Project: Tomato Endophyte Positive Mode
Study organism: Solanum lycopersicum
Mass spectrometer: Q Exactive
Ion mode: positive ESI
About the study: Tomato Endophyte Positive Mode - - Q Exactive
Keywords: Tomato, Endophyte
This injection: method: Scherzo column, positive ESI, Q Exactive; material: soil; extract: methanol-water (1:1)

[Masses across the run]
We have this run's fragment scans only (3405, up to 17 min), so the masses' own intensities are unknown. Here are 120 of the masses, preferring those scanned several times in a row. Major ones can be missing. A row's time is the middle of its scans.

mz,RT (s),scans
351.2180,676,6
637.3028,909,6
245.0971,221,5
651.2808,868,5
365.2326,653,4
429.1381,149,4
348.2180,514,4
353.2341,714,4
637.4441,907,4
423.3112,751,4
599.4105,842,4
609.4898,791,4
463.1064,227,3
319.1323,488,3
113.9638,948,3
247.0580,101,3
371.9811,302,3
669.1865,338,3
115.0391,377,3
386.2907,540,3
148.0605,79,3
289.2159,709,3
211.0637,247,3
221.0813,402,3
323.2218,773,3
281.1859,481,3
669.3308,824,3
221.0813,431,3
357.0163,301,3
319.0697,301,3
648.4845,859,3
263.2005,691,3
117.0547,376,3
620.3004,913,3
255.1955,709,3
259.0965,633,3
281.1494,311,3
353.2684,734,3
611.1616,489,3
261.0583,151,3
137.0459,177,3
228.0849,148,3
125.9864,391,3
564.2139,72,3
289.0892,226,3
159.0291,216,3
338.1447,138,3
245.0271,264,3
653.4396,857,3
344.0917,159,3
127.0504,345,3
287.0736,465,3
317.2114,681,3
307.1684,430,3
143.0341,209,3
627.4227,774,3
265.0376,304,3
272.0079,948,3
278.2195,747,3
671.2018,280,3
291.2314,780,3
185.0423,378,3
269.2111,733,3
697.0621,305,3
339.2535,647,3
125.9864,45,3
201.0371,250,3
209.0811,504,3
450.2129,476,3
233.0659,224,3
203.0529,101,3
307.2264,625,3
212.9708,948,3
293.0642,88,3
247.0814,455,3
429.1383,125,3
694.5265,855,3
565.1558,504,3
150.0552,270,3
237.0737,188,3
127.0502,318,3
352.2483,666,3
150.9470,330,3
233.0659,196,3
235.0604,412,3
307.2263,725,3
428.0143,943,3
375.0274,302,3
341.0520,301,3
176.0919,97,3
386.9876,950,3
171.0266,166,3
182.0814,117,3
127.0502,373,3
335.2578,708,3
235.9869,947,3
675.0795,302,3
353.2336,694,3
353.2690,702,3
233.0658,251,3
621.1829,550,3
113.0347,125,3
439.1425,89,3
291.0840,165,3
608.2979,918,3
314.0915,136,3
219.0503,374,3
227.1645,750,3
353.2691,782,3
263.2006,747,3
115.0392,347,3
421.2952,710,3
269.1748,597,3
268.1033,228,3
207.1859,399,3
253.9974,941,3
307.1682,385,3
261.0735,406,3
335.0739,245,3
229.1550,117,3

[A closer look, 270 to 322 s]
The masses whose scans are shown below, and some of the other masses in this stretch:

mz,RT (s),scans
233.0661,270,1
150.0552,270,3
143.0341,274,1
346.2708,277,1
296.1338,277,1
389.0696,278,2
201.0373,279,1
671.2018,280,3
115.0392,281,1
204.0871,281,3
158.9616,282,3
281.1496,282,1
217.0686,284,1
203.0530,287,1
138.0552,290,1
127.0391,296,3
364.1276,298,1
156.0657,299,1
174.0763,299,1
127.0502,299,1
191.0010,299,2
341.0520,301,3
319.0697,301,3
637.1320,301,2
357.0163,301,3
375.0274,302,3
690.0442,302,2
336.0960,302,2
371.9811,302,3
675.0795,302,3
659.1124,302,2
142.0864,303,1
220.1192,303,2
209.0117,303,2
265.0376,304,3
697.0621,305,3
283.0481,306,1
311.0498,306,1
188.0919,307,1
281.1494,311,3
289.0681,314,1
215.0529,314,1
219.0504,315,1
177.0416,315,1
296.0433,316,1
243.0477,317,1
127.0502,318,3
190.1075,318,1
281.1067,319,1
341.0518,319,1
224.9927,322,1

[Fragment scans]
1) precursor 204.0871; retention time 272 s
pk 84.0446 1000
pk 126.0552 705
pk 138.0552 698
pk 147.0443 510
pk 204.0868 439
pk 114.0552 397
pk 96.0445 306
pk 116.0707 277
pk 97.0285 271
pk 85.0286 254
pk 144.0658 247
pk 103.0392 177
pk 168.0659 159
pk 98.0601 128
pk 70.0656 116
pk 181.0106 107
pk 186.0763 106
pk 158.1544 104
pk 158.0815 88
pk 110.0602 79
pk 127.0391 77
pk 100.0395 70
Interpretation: Tentatively N-acetylglucosamine, CC(=O)NC1C(O)OC(CO)C(O)C1O or a related isomer (C8H15NO6, [M+H-H2O]+). Class: Organooxygen compounds.
Assigned peaks:
- 70.0656 C4H8N+
- 84.0446 C4H6NO+
- 85.0286 C4H5O2+
- 96.0445 C5H6NO+
- 97.0285 C5H5O2+
- 98.0601 C5H8NO+
- 100.0395 C4H6NO2+
- 103.0392 C4H7O3+
- 110.0602 C6H8NO+ (C2H6O4 lost)
- 114.0552 C5H8NO2+ (C3H6O3 lost)
- 116.0707 C5H10NO2+ (C3H4O3 lost)
- 126.0552 C6H8NO2+ (C2H6O3 lost)
- 127.0391 C6H7O3+ (C2H7NO2 lost)
- 138.0552 C7H8NO2+
- 144.0658 C6H10NO3+ (C2H4O2 lost)
- 158.0815 C7H12NO3+ (CH2O2 lost)
- 168.0659 C8H10NO3+ (2 H2O lost)
- 186.0763 C8H12NO4+ (H2O lost)
- 204.0868 precursor

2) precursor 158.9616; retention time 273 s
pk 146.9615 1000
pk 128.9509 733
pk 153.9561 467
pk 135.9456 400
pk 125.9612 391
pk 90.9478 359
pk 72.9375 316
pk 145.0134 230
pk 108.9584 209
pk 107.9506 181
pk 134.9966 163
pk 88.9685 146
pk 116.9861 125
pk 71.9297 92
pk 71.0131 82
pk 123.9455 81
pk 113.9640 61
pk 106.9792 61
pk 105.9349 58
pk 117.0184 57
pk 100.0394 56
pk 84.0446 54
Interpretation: Reads as salt cluster ion.

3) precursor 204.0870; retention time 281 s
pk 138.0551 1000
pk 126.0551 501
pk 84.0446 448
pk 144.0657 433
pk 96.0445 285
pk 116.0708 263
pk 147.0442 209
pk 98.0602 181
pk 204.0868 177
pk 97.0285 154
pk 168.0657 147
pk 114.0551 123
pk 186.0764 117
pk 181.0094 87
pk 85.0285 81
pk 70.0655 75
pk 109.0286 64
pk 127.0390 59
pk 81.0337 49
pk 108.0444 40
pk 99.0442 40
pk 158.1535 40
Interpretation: [M+H-H2O]+ of C8H15NO6; probably N-acetylglucosamine, CC(=O)NC1C(O)OC(CO)C(O)C1O or a near isomer. Class: Organooxygen compounds.
Candidates for C8H15NO6 [M+H-H2O]+, with the chance of each:
- 44% N-acetylglucosamine, CC(=O)NC1C(O)OC(CO)C(O)C1O
- 5% N-Acetyl-D-Mannosamine, CC(=O)NC(C=O)C(O)C(O)C(O)CO
- 51% something else
Assigned peaks:
- 70.0655 C4H8N+
- 81.0337 C5H5O+
- 84.0446 C4H6NO+
- 85.0285 C4H5O2+
- 96.0445 C5H6NO+
- 97.0285 C5H5O2+
- 98.0602 C5H8NO+
- 108.0444 C6H6NO+
- 109.0286 C6H5O2+
- 114.0551 C5H8NO2+ (C3H6O3 lost)
- 116.0708 C5H10NO2+ (C3H4O3 lost)
- 126.0551 C6H8NO2+ (C2H6O3 lost)
- 127.0390 C6H7O3+ (C2H7NO2 lost)
- 138.0551 C7H8NO2+
- 144.0657 C6H10NO3+ (C2H4O2 lost)
- 168.0657 C8H10NO3+ (2 H2O lost)
- 186.0764 C8H12NO4+ (H2O lost)
- 204.0868 precursor

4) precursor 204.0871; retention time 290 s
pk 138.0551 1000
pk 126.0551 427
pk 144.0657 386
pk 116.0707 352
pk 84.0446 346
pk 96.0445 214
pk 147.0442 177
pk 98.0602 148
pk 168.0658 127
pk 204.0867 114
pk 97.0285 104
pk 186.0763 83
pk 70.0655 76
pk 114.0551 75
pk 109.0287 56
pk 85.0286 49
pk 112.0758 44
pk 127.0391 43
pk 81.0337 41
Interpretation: [M+H-H2O]+ of C8H15NO6; probably N-acetylglucosamine, CC(=O)NC1C(O)OC(CO)C(O)C1O or a near isomer. Class: Organooxygen compounds.
Candidates for C8H15NO6 [M+H-H2O]+, with the chance of each:
- 21% N-acetylglucosamine, CC(=O)NC1C(O)OC(CO)C(O)C1O
- 5% N-Acetyl-D-Mannosamine, CC(=O)NC(C=O)C(O)C(O)C(O)CO
- 4% CC(=O)NC1C(O)C(O)OC(CO)C1O
- 70% something else
Assigned peaks:
- 70.0655 C4H8N+
- 81.0337 C5H5O+
- 84.0446 C4H6NO+
- 85.0286 C4H5O2+
- 96.0445 C5H6NO+
- 97.0285 C5H5O2+
- 98.0602 C5H8NO+
- 109.0287 C6H5O2+
- 112.0758 C6H10NO+ (C2H4O4 lost)
- 114.0551 C5H8NO2+ (C3H6O3 lost)
- 116.0707 C5H10NO2+ (C3H4O3 lost)
- 126.0551 C6H8NO2+ (C2H6O3 lost)
- 127.0391 C6H7O3+ (C2H7NO2 lost)
- 138.0551 C7H8NO2+
- 144.0657 C6H10NO3+ (C2H4O2 lost)
- 168.0658 C8H10NO3+ (2 H2O lost)
- 186.0763 C8H12NO4+ (H2O lost)
- 204.0867 precursor

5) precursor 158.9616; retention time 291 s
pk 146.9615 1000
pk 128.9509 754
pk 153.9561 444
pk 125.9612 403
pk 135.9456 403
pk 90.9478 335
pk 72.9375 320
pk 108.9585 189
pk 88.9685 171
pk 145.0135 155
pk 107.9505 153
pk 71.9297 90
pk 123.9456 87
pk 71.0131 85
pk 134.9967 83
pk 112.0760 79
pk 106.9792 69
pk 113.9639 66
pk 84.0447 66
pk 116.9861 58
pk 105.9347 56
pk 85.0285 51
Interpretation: Reads as salt cluster ion.

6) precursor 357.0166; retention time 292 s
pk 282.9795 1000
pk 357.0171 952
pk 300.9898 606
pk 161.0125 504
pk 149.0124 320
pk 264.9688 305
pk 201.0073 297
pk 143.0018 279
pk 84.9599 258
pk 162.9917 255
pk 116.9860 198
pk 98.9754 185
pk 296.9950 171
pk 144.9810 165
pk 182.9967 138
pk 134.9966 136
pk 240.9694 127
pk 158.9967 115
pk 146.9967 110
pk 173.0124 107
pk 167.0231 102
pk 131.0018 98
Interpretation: Neutral losses: C2H4O2 to 296.9950. Candidate ion formulas, none certain: C12H15NaO7PS+, score 0.10. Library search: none.

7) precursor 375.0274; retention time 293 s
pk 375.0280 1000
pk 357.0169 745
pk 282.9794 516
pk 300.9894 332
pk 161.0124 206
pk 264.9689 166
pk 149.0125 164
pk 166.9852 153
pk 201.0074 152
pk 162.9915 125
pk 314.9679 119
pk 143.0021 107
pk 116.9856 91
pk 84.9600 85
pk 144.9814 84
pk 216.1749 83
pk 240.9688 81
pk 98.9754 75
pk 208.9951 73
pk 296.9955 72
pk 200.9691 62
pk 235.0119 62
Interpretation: Reads as metal adduct ion.

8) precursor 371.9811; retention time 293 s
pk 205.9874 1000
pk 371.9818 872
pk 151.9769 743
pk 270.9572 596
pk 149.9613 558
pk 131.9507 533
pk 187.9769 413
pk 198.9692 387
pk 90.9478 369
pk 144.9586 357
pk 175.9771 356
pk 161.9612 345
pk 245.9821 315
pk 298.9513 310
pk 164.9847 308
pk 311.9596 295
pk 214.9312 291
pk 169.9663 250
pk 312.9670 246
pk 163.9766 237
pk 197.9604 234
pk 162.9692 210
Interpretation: Reads as inorganic or metal-containing ion.

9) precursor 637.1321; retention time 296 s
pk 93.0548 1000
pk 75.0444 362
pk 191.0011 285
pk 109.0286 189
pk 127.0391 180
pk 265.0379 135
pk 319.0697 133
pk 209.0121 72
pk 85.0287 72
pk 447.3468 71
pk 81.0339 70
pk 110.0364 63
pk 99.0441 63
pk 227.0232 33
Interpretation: Ion formula C18H37O20S2+; adduct and structure open. Class: Glycerolipids.
Assigned peaks:
- 75.0444 C3H7O2+
- 81.0339 C5H5O+
- 85.0287 C4H5O2+
- 93.0548 C3H9O3+
- 99.0441 C5H7O2+
- 109.0286 C6H5O2+
- 127.0391 C6H7O3+
- 191.0011 C6H7O5S+
- 209.0121 C6H9O6S+
- 265.0379 C9H13O7S+
- 319.0697 C9H19O10S+

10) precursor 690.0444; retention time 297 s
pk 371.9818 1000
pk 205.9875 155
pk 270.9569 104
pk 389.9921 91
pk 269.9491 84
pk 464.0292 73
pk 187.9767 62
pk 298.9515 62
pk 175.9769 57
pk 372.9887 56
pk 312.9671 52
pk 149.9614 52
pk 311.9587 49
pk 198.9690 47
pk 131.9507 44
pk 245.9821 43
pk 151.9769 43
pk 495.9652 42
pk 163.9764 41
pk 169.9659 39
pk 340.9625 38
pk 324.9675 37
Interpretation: Reads as inorganic or metal-containing ion.

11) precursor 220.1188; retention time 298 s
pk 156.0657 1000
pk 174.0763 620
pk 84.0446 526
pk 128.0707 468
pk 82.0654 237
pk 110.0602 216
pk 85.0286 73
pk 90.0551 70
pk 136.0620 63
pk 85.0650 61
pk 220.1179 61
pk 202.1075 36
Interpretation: [M+H]+ of C9H17NO5; probably pantothenic acid, CC(C)(CO)C(O)C(=O)NCCC(=O)O or a near isomer.
Candidates for C9H17NO5 [M+H]+, with the chance of each:
- 36% pantothenic acid, CC(C)(CO)C(O)C(=O)NCCC(=O)O
- 64% something else
Assigned peaks:
- 82.0654 C5H8N+
- 84.0446 C4H6NO+
- 85.0286 C4H5O2+
- 85.0650 C5H9O+
- 90.0551 C3H8NO2+
- 110.0602 C6H8NO+
- 128.0707 C6H10NO2+ (C3H8O3 lost)
- 156.0657 C7H10NO3+
- 174.0763 C7H12NO4+ (C2H6O lost)
- 220.1179 precursor

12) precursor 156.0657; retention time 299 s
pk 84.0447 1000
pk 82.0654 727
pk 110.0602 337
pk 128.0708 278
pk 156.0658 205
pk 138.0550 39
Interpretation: Ion formula C7H10NO3+; adduct and structure open. May be an in-source fragment.
Assigned peaks:
- 82.0654 C5H8N+ (C2H2O3 lost)
- 84.0447 C4H6NO+ (C3H4O2 lost)
- 110.0602 C6H8NO+ (CH2O2 lost)
- 128.0708 C6H10NO2+ (CO lost)
- 156.0658 precursor

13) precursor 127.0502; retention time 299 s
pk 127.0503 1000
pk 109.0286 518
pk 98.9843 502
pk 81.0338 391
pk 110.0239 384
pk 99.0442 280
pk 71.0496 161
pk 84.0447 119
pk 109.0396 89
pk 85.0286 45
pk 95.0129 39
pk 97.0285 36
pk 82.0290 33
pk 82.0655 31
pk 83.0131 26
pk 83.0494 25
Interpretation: Ion formula C5H7N2O2+; adduct and structure open.

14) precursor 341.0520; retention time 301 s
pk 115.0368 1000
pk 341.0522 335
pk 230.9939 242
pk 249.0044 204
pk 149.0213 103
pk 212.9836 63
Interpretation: [M+Na]+ of C9H18O10S; probably O=S(=O)(O)CC1OC(OCC(O)CO)C(O)C(O)C1O or a near isomer. Class: Glycerolipids.
Assigned peaks:
- 115.0368 C3H8NaO3+
- 249.0044 C6H10NaO7S+ (C3H8O3 lost)
- 341.0522 precursor

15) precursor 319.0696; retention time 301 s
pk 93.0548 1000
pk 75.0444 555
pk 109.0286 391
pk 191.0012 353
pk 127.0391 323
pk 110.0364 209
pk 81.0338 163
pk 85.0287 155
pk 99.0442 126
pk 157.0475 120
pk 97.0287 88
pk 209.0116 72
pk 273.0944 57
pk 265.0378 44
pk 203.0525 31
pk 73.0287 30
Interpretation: Appears at about the same time as scan 14, and together they fit one molecule, C9H18O10S, as [M+Na]+ there and [M+H]+ here. Tentatively O=S(=O)(O)CC1OC(OCC(O)CO)C(O)C(O)C1O or a related isomer (C9H18O10S, [M+H]+).
Assigned peaks:
- 75.0444 C3H7O2+
- 81.0338 C5H5O+
- 85.0287 C4H5O2+
- 93.0548 C3H9O3+
- 97.0287 C5H5O2+
- 99.0442 C5H7O2+
- 109.0286 C6H5O2+
- 110.0364 C6H6O2+•
- 127.0391 C6H7O3+
- 191.0012 C6H7O5S+
- 209.0116 C6H9O6S+
- 265.0378 C9H13O7S+ (3 H2O lost)

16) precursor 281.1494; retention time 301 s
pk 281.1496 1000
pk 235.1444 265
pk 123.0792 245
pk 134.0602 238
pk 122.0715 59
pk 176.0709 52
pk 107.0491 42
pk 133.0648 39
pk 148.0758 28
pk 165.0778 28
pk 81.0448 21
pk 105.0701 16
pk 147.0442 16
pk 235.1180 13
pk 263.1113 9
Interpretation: C14H21N2O4+; most likely C14H20N2O4 as [M+H]+. No structure assigned. This scan alone may not settle the call.
Candidates for C14H20N2O4 [M+H]+, with the chance of each:
- 10% CCCNCC(=O)NC(Cc1ccc(O)cc1)C(=O)O
- 7% CC(C)NCC(=O)NC(Cc1ccc(O)cc1)C(=O)O
- 6% 2-(5-aminopentanoylamino)-3-(4-hydroxyphenyl)propanoic acid, NCCCCC(=O)NC(Cc1ccc(O)cc1)C(=O)O
- 77% something else
Assigned peaks:
- 81.0448 C4H5N2+
- 105.0701 C8H9+
- 107.0491 C7H7O+
- 133.0648 C9H9O+
- 134.0602 C8H8NO+
- 147.0442 C9H7O2+
- 148.0758 C9H10NO+
- 165.0778 C9H11NO2+•
- 176.0709 C10H10NO2+
- 235.1444 C13H19N2O2+ (CH2O2 lost)
- 281.1496 precursor

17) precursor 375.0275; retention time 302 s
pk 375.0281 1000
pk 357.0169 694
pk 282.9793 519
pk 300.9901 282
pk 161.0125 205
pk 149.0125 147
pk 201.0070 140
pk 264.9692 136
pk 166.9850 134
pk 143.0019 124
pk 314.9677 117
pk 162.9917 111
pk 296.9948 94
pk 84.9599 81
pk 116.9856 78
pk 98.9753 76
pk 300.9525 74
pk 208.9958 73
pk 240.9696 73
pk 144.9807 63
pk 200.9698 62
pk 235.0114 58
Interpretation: Reads as metal adduct ion.

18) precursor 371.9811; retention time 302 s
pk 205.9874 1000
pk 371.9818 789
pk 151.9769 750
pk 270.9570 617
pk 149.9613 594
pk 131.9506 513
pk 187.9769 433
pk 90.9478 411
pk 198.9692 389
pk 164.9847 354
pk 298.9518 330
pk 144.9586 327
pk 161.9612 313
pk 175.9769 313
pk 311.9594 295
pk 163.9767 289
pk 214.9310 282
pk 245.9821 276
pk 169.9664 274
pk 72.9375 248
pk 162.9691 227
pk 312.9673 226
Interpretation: Reads as inorganic or metal-containing ion.

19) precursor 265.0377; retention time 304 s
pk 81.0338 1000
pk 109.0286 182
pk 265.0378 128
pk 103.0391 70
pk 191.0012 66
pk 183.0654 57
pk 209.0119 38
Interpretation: Tentative composition C9H13O7S+.
Assigned peaks:
- 81.0338 C5H5O+
- 103.0391 C4H7O3+
- 109.0286 C6H5O2+
- 183.0654 C9H11O4+ (H2O3S lost)
- 191.0012 C6H7O5S+ (C3H6O2 lost)
- 265.0378 precursor

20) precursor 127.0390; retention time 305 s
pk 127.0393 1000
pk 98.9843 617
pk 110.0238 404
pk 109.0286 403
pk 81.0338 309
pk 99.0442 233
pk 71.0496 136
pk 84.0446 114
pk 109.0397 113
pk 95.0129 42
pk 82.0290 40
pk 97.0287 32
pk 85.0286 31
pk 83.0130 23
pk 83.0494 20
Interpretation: Ion formula C6H7O3+; adduct and structure open.

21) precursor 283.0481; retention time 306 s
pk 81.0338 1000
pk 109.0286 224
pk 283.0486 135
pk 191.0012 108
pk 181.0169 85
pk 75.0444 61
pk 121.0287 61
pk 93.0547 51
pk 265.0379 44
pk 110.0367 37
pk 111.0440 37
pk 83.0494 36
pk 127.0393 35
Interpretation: Tentative composition C13H12KN2O3+. Another ion of the same compound would help confirm this.
Assigned peaks:
- 75.0444 C3H7O2+
- 81.0338 C5H5O+
- 109.0286 C6H5O2+
- 121.0287 C7H5O2+
- 181.0169 C9H6KN2+
- 265.0379 C13H10KN2O2+ (H2O lost)
- 283.0486 precursor

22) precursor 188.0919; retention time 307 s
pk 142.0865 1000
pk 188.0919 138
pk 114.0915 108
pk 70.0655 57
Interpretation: C8H14NO4+; most likely C8H13NO4 as [M+H]+. No structure assigned.
Assigned peaks:
- 70.0655 C4H8N+
- 114.0915 C6H12NO+ (C2H2O3 lost)
- 142.0865 C7H12NO2+ (CH2O2 lost)
- 188.0919 precursor

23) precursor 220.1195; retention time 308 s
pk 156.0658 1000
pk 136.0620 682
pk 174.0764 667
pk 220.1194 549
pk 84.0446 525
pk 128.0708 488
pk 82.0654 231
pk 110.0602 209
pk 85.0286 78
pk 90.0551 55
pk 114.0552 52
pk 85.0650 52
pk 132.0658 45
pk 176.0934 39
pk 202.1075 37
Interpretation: Tentatively pantothenic acid, CC(C)(CO)C(O)C(=O)NCCC(=O)O or a related isomer (C9H17NO5, [M+H]+).
Candidates for C9H17NO5 [M+H]+, with the chance of each:
- 35% pantothenic acid, CC(C)(CO)C(O)C(=O)NCCC(=O)O
- 65% something else
Assigned peaks:
- 82.0654 C5H8N+
- 84.0446 C4H6NO+
- 85.0286 C4H5O2+
- 85.0650 C5H9O+
- 90.0551 C3H8NO2+
- 110.0602 C6H8NO+
- 114.0552 C5H8NO2+
- 128.0708 C6H10NO2+ (C3H8O3 lost)
- 132.0658 C5H10NO3+ (C4H8O2 lost)
- 156.0658 C7H10NO3+
- 174.0764 C7H12NO4+ (C2H6O lost)
- 220.1194 precursor

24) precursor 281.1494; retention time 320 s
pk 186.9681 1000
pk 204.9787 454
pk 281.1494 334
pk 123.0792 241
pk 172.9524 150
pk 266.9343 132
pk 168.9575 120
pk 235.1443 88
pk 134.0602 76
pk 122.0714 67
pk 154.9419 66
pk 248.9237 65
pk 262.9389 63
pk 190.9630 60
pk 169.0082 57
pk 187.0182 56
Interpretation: Tentative composition C14H21N2O4+. This scan alone may not settle the call. Much of the strong signal is not assigned to this ion.

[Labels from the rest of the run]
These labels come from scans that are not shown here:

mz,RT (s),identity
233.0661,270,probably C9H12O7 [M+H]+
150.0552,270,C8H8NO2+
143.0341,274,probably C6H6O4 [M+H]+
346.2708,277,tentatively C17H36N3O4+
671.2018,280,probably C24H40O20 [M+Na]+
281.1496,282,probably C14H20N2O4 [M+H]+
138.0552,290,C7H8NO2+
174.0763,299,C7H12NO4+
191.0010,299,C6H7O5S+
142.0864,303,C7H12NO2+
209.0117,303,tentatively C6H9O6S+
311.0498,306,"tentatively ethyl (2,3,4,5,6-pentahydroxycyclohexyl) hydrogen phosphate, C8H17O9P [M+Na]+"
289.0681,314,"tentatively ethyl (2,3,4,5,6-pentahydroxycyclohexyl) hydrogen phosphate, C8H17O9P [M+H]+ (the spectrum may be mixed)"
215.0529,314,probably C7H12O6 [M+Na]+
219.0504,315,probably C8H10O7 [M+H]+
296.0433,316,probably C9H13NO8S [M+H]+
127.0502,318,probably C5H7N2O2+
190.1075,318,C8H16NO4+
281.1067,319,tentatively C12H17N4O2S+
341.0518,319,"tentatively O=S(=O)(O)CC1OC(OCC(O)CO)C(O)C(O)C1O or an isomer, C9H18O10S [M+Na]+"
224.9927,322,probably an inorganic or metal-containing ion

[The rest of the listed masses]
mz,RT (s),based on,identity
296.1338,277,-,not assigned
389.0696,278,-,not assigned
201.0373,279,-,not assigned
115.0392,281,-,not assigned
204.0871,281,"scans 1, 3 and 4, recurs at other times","likely N-acetylglucosamine or an isomer, C8H15NO6 [M+H-H2O]+ (perhaps background, or a peak's tail)"
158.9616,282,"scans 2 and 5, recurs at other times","probably a salt cluster ion (perhaps background, or a peak's tail)"
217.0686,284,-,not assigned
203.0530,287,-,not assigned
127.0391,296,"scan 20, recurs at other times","probably C6H7O3+ (perhaps background, or a peak's tail)"
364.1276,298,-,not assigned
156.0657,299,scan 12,C7H10NO3+
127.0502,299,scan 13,probably C5H7N2O2+
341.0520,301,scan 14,"likely O=S(=O)(O)CC1OC(OCC(O)CO)C(O)C(O)C1O or an isomer, C9H18O10S [M+Na]+"
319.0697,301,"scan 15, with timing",probably [M+H]+ of the molecule that gives 341.0520 (likely O=S(=O)(O)CC1OC(OCC(O)CO)C(O)C(O)C1O or an isomer)
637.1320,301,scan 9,C18H37O20S2+
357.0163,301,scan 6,not assigned
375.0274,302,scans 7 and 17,probably a metal adduct ion
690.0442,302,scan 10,probably an inorganic or metal-containing ion
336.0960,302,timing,probably [M+NH4]+ of the molecule that gives 341.0520 (likely O=S(=O)(O)CC1OC(OCC(O)CO)C(O)C(O)C1O or an isomer)
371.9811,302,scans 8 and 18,probably an inorganic or metal-containing ion
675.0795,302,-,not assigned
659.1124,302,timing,probably [2M+Na]+ of the molecule that gives 341.0520 (likely O=S(=O)(O)CC1OC(OCC(O)CO)C(O)C(O)C1O or an isomer)
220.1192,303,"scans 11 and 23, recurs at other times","likely pantothenic acid or an isomer, C9H17NO5 [M+H]+ (perhaps background, or a peak's tail)"
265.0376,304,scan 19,tentatively C9H13O7S+
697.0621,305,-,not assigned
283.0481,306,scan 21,tentatively C13H12KN2O3+
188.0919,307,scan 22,probably C8H13NO4 [M+H]+
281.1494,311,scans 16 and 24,probably C14H20N2O4 [M+H]+
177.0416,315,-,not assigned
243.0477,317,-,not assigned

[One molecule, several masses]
- At 301 s, 4 masses probably come from one molecule, likely O=S(=O)(O)CC1OC(OCC(O)CO)C(O)C(O)C1O or an isomer (C9H18O10S): 341.0520 [M+Na]+, 319.0697 [M+H]+, 336.0960 [M+NH4]+ and 659.1124 [2M+Na]+.